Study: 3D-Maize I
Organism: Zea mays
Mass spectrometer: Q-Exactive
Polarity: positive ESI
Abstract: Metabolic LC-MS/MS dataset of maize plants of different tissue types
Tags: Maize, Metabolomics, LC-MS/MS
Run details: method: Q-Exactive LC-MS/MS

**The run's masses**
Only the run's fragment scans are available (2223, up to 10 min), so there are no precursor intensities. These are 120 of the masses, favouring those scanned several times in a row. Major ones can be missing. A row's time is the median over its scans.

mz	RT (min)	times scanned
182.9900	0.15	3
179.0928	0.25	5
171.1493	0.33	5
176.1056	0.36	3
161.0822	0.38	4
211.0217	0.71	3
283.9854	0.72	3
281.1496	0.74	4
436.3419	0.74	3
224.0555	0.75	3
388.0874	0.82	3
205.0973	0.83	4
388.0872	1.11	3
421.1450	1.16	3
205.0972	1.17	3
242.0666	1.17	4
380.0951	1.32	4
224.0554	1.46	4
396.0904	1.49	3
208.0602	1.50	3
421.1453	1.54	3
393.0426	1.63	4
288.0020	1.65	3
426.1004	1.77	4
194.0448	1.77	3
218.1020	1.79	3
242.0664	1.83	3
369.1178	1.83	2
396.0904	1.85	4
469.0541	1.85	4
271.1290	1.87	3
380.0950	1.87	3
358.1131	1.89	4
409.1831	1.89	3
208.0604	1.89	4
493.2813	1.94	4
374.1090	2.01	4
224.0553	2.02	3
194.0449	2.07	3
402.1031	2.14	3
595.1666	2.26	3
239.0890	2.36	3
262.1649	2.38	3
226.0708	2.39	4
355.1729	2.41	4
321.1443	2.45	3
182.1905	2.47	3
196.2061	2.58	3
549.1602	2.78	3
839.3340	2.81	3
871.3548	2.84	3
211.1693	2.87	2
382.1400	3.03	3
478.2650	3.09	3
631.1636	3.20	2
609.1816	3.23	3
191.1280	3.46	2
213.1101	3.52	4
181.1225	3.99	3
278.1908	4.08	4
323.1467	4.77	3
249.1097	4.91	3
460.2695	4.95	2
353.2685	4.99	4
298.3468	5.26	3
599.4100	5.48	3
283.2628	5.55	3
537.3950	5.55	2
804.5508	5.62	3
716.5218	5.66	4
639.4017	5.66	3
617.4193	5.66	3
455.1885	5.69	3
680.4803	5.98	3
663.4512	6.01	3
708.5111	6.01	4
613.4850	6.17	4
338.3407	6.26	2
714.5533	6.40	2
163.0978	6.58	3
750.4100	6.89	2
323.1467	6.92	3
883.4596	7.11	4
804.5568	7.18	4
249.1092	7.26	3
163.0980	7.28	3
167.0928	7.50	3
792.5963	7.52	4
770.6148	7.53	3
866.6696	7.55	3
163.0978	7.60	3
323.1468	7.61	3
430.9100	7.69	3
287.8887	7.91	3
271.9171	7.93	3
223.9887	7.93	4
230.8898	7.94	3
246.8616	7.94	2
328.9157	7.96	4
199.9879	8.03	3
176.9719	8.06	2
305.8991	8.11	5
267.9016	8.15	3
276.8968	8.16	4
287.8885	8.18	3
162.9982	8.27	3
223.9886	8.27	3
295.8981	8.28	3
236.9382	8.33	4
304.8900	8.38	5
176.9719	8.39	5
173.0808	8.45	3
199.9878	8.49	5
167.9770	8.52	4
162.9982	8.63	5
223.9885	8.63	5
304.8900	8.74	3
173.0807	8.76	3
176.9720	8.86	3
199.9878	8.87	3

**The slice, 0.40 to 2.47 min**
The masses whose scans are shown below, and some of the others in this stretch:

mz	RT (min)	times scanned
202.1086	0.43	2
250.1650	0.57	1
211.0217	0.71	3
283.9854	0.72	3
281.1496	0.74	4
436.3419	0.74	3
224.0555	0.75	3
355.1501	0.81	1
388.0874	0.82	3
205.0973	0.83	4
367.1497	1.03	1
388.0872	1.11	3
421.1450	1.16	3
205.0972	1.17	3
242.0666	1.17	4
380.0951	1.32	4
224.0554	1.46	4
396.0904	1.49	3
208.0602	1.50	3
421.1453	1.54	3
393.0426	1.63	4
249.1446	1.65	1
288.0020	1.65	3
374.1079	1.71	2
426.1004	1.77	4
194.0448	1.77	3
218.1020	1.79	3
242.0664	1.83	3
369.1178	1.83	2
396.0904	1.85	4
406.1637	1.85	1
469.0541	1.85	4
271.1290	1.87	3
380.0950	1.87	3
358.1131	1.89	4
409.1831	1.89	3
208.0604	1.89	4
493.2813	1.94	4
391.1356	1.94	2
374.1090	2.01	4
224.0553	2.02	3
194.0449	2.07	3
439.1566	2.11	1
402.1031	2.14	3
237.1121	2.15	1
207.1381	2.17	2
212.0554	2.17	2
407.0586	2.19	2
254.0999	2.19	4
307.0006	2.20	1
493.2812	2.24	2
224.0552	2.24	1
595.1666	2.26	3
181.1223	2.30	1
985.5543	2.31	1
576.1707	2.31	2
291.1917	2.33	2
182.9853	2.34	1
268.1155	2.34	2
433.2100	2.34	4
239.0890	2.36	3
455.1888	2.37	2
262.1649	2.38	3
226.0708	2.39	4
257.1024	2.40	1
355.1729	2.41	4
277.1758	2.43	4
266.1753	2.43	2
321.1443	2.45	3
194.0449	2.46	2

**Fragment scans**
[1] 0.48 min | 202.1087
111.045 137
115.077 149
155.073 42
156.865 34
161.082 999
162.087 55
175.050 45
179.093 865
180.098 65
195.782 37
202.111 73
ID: Ion formula C10H12N5+; adduct and structure open. Much of the strong signal is not assigned to this ion.

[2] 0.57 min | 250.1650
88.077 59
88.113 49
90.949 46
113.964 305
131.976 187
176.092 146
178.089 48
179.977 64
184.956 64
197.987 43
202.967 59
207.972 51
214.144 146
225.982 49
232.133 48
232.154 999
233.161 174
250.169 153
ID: Ion C11H24NO5+, likely [M+H]+ of C11H23NO5; structure open.
Peak assignments:
  232.154 C11H22NO4+ (H2O lost)
  214.144 C11H20NO3+ (2 H2O lost)
  176.092 C7H14NO4+ (C4H10O lost)
Structure candidates for C11H23NO5 [M+H]+, most likely first:
  1-butyl-2,6-bis(hydroxymethyl)piperidine-3,4,5-triol, CCCCN1C(CO)C(O)C(O)C(O)C1CO (0.38)
  none of these (0.62)

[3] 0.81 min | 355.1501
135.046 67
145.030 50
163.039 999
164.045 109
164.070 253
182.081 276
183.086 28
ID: Best ion formula, uncertain: C16H23N2O7+. This ion alone may not settle the call.
Peak assignments:
  182.081 C9H12NO3+ (C7H11NO4 lost)
  164.070 C9H10NO2+ (C7H13NO5 lost)
  163.039 C9H7O3+ (C7H16N2O4 lost)

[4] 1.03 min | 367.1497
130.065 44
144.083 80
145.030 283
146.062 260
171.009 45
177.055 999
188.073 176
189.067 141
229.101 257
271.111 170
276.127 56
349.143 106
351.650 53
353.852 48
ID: Ion formula C17H23N2O7+; adduct and structure open. This scan alone may not settle the call.

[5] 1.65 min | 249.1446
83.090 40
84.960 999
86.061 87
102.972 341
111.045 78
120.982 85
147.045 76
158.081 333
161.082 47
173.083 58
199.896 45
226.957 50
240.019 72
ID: Best ion formula, uncertain: C10H21N2O5+. This ion alone may not settle the call. Much of the strong signal is not assigned to this ion.

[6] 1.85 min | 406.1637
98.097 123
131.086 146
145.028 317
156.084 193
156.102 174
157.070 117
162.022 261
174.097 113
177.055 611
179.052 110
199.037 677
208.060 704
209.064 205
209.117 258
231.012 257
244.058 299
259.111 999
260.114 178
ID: Ion C16H28N3O7S+, likely [M+H]+ of C16H27N3O7S; structure open. This scan alone may not settle the call.
Peak assignments:
  259.111 C11H19N2O3S+ (C5H9NO4 lost)
  244.058 C8H10N3O6+ (C8H18OS lost)
  209.117 C12H17O3+ (C4H11N3O4S lost)
  208.060 C10H10NO4+
  179.052 C8H9N3S+•
  177.055 C10H9O3+
  162.022 C5H8NO3S+
  156.102 C8H14NO2+
  156.084 C8H14NS+
  145.028 C9H5O2+
  131.086 C10H11+
  98.097 C6H12N+
Structure candidates for C16H27N3O7S [M+H]+, most likely first:
  CCCC(CC=O)SCC(NC(=O)CCC(N)C(=O)O)C(=O)NCC(=O)O (0.30)
  none of these (0.70)

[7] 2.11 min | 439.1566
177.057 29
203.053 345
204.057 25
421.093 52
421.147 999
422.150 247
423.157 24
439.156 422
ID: Best ion formula, uncertain: C19H28NaO10+.
Peak assignments:
  439.156 precursor
  421.147 C19H26NaO9+ (H2O lost)
  203.053 C6H12NaO6+

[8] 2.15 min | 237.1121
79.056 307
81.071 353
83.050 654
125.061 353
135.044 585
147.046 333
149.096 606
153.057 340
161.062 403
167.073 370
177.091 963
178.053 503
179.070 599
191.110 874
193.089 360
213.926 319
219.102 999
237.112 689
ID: Ion formula C13H17O4+; adduct and structure open. This scan alone may not settle the call.

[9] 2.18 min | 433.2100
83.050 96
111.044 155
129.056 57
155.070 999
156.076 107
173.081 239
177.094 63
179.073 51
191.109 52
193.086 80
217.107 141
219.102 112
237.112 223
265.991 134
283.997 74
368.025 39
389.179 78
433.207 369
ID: Tentatively 1,4,7,14,17,20-hexaoxacyclohexacosane-8,13,21,26-tetrone, O=C1CCCCC(=O)OCCOCCOC(=O)CCCCC(=O)OCCOCCO1 (C20H32O10, [M+H]+).
Peak assignments:
  433.207 precursor
  237.112 C13H17O4+ (C7H16O6 lost)
  219.102 C13H15O3+
  217.107 C10H17O5+
  193.086 C11H13O3+
  173.081 C8H13O4+
  155.070 C8H11O3+
  111.044 C6H7O2+
  83.050 C5H7O+
Structure candidates for C20H32O10 [M+H]+, most likely first:
  1,4,7,14,17,20-hexaoxacyclohexacosane-8,13,21,26-tetrone, O=C1CCCCC(=O)OCCOCCOC(=O)CCCCC(=O)OCCOCCO1 (0.63)
  none of these (0.37)

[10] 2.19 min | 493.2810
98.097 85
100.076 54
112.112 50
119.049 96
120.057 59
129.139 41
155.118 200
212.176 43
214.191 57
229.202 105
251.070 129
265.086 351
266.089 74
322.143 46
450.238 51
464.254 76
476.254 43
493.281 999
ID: [M+H]+ of C28H36N4O4; a weak lead is O=C1C2c3cc(ccc3OC2c2ccc(O)cc2)C2CC(O)=NCCCN1CCCCNCCCN2 or something close to it.
Peak assignments:
  493.281 precursor
  476.254 C28H34N3O4+ (NH3 lost)
  464.254 C27H34N3O4+ (CH3N lost)
  450.238 C26H32N3O4+ (C2H5N lost)
  265.086 C17H13O3+
  251.070 C16H11O3+
  229.202 C11H25N4O+
  214.191 C11H24N3O+
  212.176 C11H22N3O+
  155.118 C8H15N2O+
  129.139 C7H17N2+
  120.057 C8H8O+•
  119.049 C8H7O+
  112.112 C7H14N+
  100.076 C5H10NO+
  98.097 C6H12N+
Structure candidates for C28H36N4O4 [M+H]+, most likely first:
  O=C1C2c3cc(ccc3OC2c2ccc(O)cc2)C2CC(O)=NCCCN1CCCCNCCCN2 (0.35)
  O=C1CC2NCCCNCCCCN(CCCN1)C(=O)C=Cc1ccc(O)c(c1)Oc1ccc2cc1 (0.12)
  O=C1CC2NCCCNCCCCN(CCCN1)C(=O)C1c3c(cccc32)OC1c1ccc(O)cc1 (0.11)
  O=C1CC2NCCCCNCCCN(CCCN1)C(=O)C1c3cc2ccc3OC1c1ccc(O)cc1 (0.06)
  none of these (0.36)

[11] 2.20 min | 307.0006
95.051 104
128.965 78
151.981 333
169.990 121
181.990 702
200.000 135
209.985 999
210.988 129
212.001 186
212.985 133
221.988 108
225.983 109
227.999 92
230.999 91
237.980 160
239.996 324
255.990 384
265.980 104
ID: Probably not a sample metabolite as such: iron adduct ion, FeC11H11N2O5+.

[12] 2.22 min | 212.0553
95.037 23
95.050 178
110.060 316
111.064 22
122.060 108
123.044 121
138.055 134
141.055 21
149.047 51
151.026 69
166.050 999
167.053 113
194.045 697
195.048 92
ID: Likely DIMBOA, COc1ccc2c(c1)OC(O)C(=O)N2O (C9H9NO5, [M+H]+).
Peak assignments:
  194.045 C9H8NO4+ (H2O lost)
  166.050 C8H8NO3+ (CH2O2 lost)
  138.055 C7H8NO2+ (C2H2O3 lost)
  123.044 C7H7O2+ (C2H3NO3 lost)
  122.060 C7H8NO+ (C2H2O4 lost)
  110.060 C6H8NO+ (C3H2O4 lost)
  95.050 C6H7O+ (C3H3NO4 lost)
Structure candidates for C9H9NO5 [M+H]+, most likely first:
  DIMBOA, COc1ccc2c(c1)OC(O)C(=O)N2O (0.80)
  none of these (0.20)

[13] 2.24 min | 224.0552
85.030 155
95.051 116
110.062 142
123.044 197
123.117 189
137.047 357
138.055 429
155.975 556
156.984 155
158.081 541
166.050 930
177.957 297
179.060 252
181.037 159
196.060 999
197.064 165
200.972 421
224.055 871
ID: Ion formula C10H10NO5+; adduct and structure open. This scan alone may not settle the call.

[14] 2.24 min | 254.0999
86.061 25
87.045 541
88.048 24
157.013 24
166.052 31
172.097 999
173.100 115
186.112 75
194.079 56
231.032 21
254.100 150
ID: Tentatively 2-[acetyl(2-acetyloxyethyl)amino]ethyl acetate, CC(=O)OCCN(CCOC(C)=O)C(C)=O (C10H17NO5, [M+Na]+).
Peak assignments:
  254.100 precursor
  194.079 C8H13NNaO3+ (C2H4O2 lost)
  186.112 C9H16NO3+ (CHNaO2 lost)
  172.097 C8H14NO3+ (C2H3NaO2 lost)
  87.045 C4H7O2+ (C6H10NNaO3 lost)
Structure candidates for C10H17NO5 [M+Na]+, most likely first:
  2-[acetyl(2-acetyloxyethyl)amino]ethyl acetate, CC(=O)OCCN(CCOC(C)=O)C(C)=O (0.65)
  none of these (0.35)

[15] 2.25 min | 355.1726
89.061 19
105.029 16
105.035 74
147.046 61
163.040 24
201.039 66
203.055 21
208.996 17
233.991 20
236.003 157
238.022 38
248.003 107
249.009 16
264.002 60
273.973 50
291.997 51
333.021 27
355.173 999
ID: Ion formula C16H28NaO7+; adduct and structure open. This scan alone may not settle the call.

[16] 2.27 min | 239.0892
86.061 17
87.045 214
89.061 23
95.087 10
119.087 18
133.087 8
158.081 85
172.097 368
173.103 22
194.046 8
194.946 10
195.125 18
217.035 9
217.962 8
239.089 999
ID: Best ion formula, uncertain: C10H16NaO5+. This ion alone may not settle the call.

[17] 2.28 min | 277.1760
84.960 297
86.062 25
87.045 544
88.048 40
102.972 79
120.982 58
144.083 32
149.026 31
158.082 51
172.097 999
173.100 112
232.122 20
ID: Best ion formula, uncertain: C12H25N2O5+. This scan alone may not settle the call.
Peak assignments:
  172.097 C8H14NO3+ (C4H11NO2 lost)
  158.082 C7H12NO3+ (C5H13NO2 lost)
  87.045 C4H7O2+ (C8H18N2O3 lost)

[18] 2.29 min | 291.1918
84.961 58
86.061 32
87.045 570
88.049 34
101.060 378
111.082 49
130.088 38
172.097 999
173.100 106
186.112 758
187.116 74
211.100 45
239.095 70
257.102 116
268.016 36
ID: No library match. Candidate ion formulas, none certain: C13H27N2O5+, score 0.55. If right, neutral C13H26N2O5, [M+H]+. Under C13H27N2O5+: assigned ions: 186.112 C9H16NO3+, 172.097 C8H14NO3+, 101.060 C5H9O2+, 87.045 C4H7O2+.

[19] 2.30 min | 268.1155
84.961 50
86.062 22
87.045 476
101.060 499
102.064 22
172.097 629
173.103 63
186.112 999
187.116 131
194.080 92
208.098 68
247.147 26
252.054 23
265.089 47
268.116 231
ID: Ion C11H19NNaO5+, likely [M+Na]+ of C11H19NO5; structure open. Likely class: Carboxylic acids and derivatives. This ion alone may not settle the call.
Peak assignments:
  268.116 precursor
  208.098 C11H14NO3+
  194.080 C8H13NNaO3+ (C3H6O2 lost)
  186.112 C9H16NO3+ (C2H3NaO2 lost)
  172.097 C8H14NO3+ (C3H5NaO2 lost)
  101.060 C5H9O2+ (C6H10NNaO3 lost)
  87.045 C4H7O2+ (C7H12NNaO3 lost)

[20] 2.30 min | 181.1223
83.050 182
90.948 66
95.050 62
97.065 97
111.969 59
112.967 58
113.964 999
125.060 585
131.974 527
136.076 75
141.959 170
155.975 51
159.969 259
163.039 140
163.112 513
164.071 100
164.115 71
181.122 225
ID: Ion formula C11H17O2+; adduct and structure open. This scan alone may not settle the call. Much of the strong signal is not assigned to this ion.

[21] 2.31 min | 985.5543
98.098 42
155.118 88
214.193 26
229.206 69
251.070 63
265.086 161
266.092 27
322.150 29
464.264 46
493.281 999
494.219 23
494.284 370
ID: Elutes with scan 10, and together they fit one molecule, C28H36N4O4, as [M+H]+ there and [2M+H]+ here. So this ion is probably C56H73N8O8+.
Peak assignments:
  251.070 C16H11O3+
  155.118 C8H15N2O+

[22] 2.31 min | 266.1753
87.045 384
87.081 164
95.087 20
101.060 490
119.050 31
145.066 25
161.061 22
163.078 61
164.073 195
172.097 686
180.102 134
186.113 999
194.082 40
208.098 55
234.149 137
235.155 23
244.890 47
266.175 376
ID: Best ion formula, uncertain: C15H24NO3+.
Peak assignments:
  266.175 precursor
  234.149 C14H20NO2+ (CH4O lost)
  208.098 C11H14NO3+ (C4H10 lost)
  194.082 C10H12NO3+ (C5H12 lost)
  186.113 C9H16NO3+ (C6H8 lost)
  180.102 C10H14NO2+ (C5H10O lost)
  172.097 C8H14NO3+ (C7H10 lost)
  101.060 C5H9O2+ (C10H15NO lost)
  87.081 C5H11O+ (C10H13NO2 lost)
  87.045 C4H7O2+ (C11H17NO lost)

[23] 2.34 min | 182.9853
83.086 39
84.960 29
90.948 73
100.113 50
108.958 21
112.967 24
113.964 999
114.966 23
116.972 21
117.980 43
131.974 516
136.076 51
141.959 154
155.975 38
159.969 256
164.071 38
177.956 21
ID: Likely inorganic or metal-containing ion.

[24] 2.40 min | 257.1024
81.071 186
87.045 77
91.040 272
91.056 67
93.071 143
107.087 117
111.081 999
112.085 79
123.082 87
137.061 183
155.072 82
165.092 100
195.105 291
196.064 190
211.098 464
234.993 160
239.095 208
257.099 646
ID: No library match. Candidate ion formulas, none certain: C12H17O6+, score 0.77; C13H13N4O2+, score 0.10. If right, neutral C12H16O6, [M+H]+. Under C12H17O6+: fragments: 211.098 C11H15O4+, 165.092 C10H13O2+, 123.082 C8H11O+, 111.081 C7H11O+, 107.087 C8H11+, 87.045 C4H7O2+. Neutral losses: CH2O2 to 211.098, C6H8O6 to 81.071.

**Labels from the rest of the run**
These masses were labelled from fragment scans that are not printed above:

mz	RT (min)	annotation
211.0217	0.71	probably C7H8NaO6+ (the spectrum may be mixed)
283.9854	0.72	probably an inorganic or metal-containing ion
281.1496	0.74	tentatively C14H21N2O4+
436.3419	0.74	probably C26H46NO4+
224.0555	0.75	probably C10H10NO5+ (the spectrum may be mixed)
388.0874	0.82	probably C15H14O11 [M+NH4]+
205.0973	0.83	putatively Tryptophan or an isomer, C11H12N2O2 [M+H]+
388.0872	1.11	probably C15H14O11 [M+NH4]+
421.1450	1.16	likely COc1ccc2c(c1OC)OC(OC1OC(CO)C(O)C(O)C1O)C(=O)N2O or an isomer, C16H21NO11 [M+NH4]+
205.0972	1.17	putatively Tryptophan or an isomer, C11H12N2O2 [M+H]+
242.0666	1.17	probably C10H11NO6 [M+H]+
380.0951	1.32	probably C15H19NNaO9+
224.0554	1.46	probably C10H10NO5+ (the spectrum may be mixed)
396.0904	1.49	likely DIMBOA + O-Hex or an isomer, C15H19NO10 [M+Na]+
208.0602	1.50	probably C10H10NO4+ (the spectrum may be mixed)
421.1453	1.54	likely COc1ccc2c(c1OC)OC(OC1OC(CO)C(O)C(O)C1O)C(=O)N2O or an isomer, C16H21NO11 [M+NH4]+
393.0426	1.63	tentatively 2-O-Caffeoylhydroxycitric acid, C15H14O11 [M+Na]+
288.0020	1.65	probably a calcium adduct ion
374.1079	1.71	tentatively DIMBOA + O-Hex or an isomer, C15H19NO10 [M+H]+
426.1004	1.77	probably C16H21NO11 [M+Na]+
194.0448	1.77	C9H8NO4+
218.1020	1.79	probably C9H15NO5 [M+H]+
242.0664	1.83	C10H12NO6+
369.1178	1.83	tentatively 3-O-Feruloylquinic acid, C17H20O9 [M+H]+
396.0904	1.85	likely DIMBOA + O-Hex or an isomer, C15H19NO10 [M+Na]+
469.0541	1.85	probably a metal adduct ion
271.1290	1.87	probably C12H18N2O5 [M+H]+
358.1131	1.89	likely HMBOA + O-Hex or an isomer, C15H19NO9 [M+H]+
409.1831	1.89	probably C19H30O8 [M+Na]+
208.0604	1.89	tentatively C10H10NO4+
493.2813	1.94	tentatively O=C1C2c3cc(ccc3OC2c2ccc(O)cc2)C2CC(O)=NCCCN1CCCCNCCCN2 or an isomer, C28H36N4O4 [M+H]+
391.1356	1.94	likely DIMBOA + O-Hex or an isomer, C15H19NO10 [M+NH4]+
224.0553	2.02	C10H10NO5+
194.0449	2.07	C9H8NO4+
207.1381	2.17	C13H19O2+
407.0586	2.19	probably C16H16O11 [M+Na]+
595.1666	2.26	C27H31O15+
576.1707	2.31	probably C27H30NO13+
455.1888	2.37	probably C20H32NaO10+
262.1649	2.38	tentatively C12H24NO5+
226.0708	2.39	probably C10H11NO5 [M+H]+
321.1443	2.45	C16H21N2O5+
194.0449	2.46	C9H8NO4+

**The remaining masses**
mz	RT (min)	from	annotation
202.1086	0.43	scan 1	probably C10H12N5+ (the spectrum may be mixed)
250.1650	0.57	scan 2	probably C11H23NO5 [M+H]+
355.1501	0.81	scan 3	tentatively C16H23N2O7+
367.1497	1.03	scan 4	probably C17H23N2O7+
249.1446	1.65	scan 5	tentatively C10H21N2O5+ (the spectrum may be mixed)
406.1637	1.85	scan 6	probably C16H27N3O7S [M+H]+
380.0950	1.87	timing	probably [M+Na]+ of the molecule that gives 358.1131 (likely HMBOA + O-Hex or an isomer)
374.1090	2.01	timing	probably [M+H]+ of the molecule that gives 391.1356 (likely DIMBOA + O-Hex or an isomer)
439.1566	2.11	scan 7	tentatively C19H28NaO10+
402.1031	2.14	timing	probably [M+NH4]+ of the molecule that gives 407.0586 (C16H16O11)
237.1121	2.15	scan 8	probably C13H17O4+
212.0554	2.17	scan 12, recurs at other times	likely DIMBOA, C9H9NO5 [M+H]+ (perhaps background, or a peak's tail)
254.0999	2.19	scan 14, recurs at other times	tentatively 2-[acetyl(2-acetyloxyethyl)amino]ethyl acetate, C10H17NO5 [M+Na]+, usually a lab contaminant (perhaps background, or a peak's tail)
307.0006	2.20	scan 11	probably an iron adduct ion
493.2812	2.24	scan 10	tentatively O=C1C2c3cc(ccc3OC2c2ccc(O)cc2)C2CC(O)=NCCCN1CCCCNCCCN2 or an isomer, C28H36N4O4 [M+H]+
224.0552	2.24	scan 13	probably C10H10NO5+
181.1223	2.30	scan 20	probably C11H17O2+ (the spectrum may be mixed)
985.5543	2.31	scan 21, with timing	probably [2M+H]+ of the molecule that gives 493.2812 (C28H36N4O4)
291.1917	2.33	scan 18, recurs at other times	unassigned (perhaps background, or a peak's tail)
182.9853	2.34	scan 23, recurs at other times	probably an inorganic or metal-containing ion (perhaps background, or a peak's tail)
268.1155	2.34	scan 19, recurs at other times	probably C11H19NO5 [M+Na]+ (perhaps background, or a peak's tail)
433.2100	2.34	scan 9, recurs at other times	tentatively 1,4,7,14,17,20-hexaoxacyclohexacosane-8,13,21,26-tetrone, C20H32O10 [M+H]+, usually a lab contaminant (perhaps background, or a peak's tail)
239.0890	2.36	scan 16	tentatively C10H16NaO5+
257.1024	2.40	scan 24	unassigned
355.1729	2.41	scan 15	probably C16H28NaO7+
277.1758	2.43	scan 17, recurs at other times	tentatively C12H25N2O5+ (perhaps background, or a peak's tail)
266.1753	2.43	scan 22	tentatively C15H24NO3+

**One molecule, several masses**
- At 1.89 min, 2 masses probably come from one molecule, likely HMBOA + O-Hex or an isomer (C15H19NO9): 358.1131 [M+H]+ and 380.0950 [M+Na]+.
- At 1.94 min, 2 masses probably come from one molecule, likely DIMBOA + O-Hex or an isomer (C15H19NO10): 391.1356 [M+NH4]+ and 374.1090 [M+H]+.
- At 2.19 min, 2 masses probably come from one molecule, C16H16O11: 407.0586 [M+Na]+ and 402.1031 [M+NH4]+.
- At 2.24 min, 2 masses probably come from one molecule, tentatively O=C1C2c3cc(ccc3OC2c2ccc(O)cc2)C2CC(O)=NCCCN1CCCCNCCCN2 or an isomer (C28H36N4O4): 493.2812 [M+H]+ and 985.5543 [2M+H]+.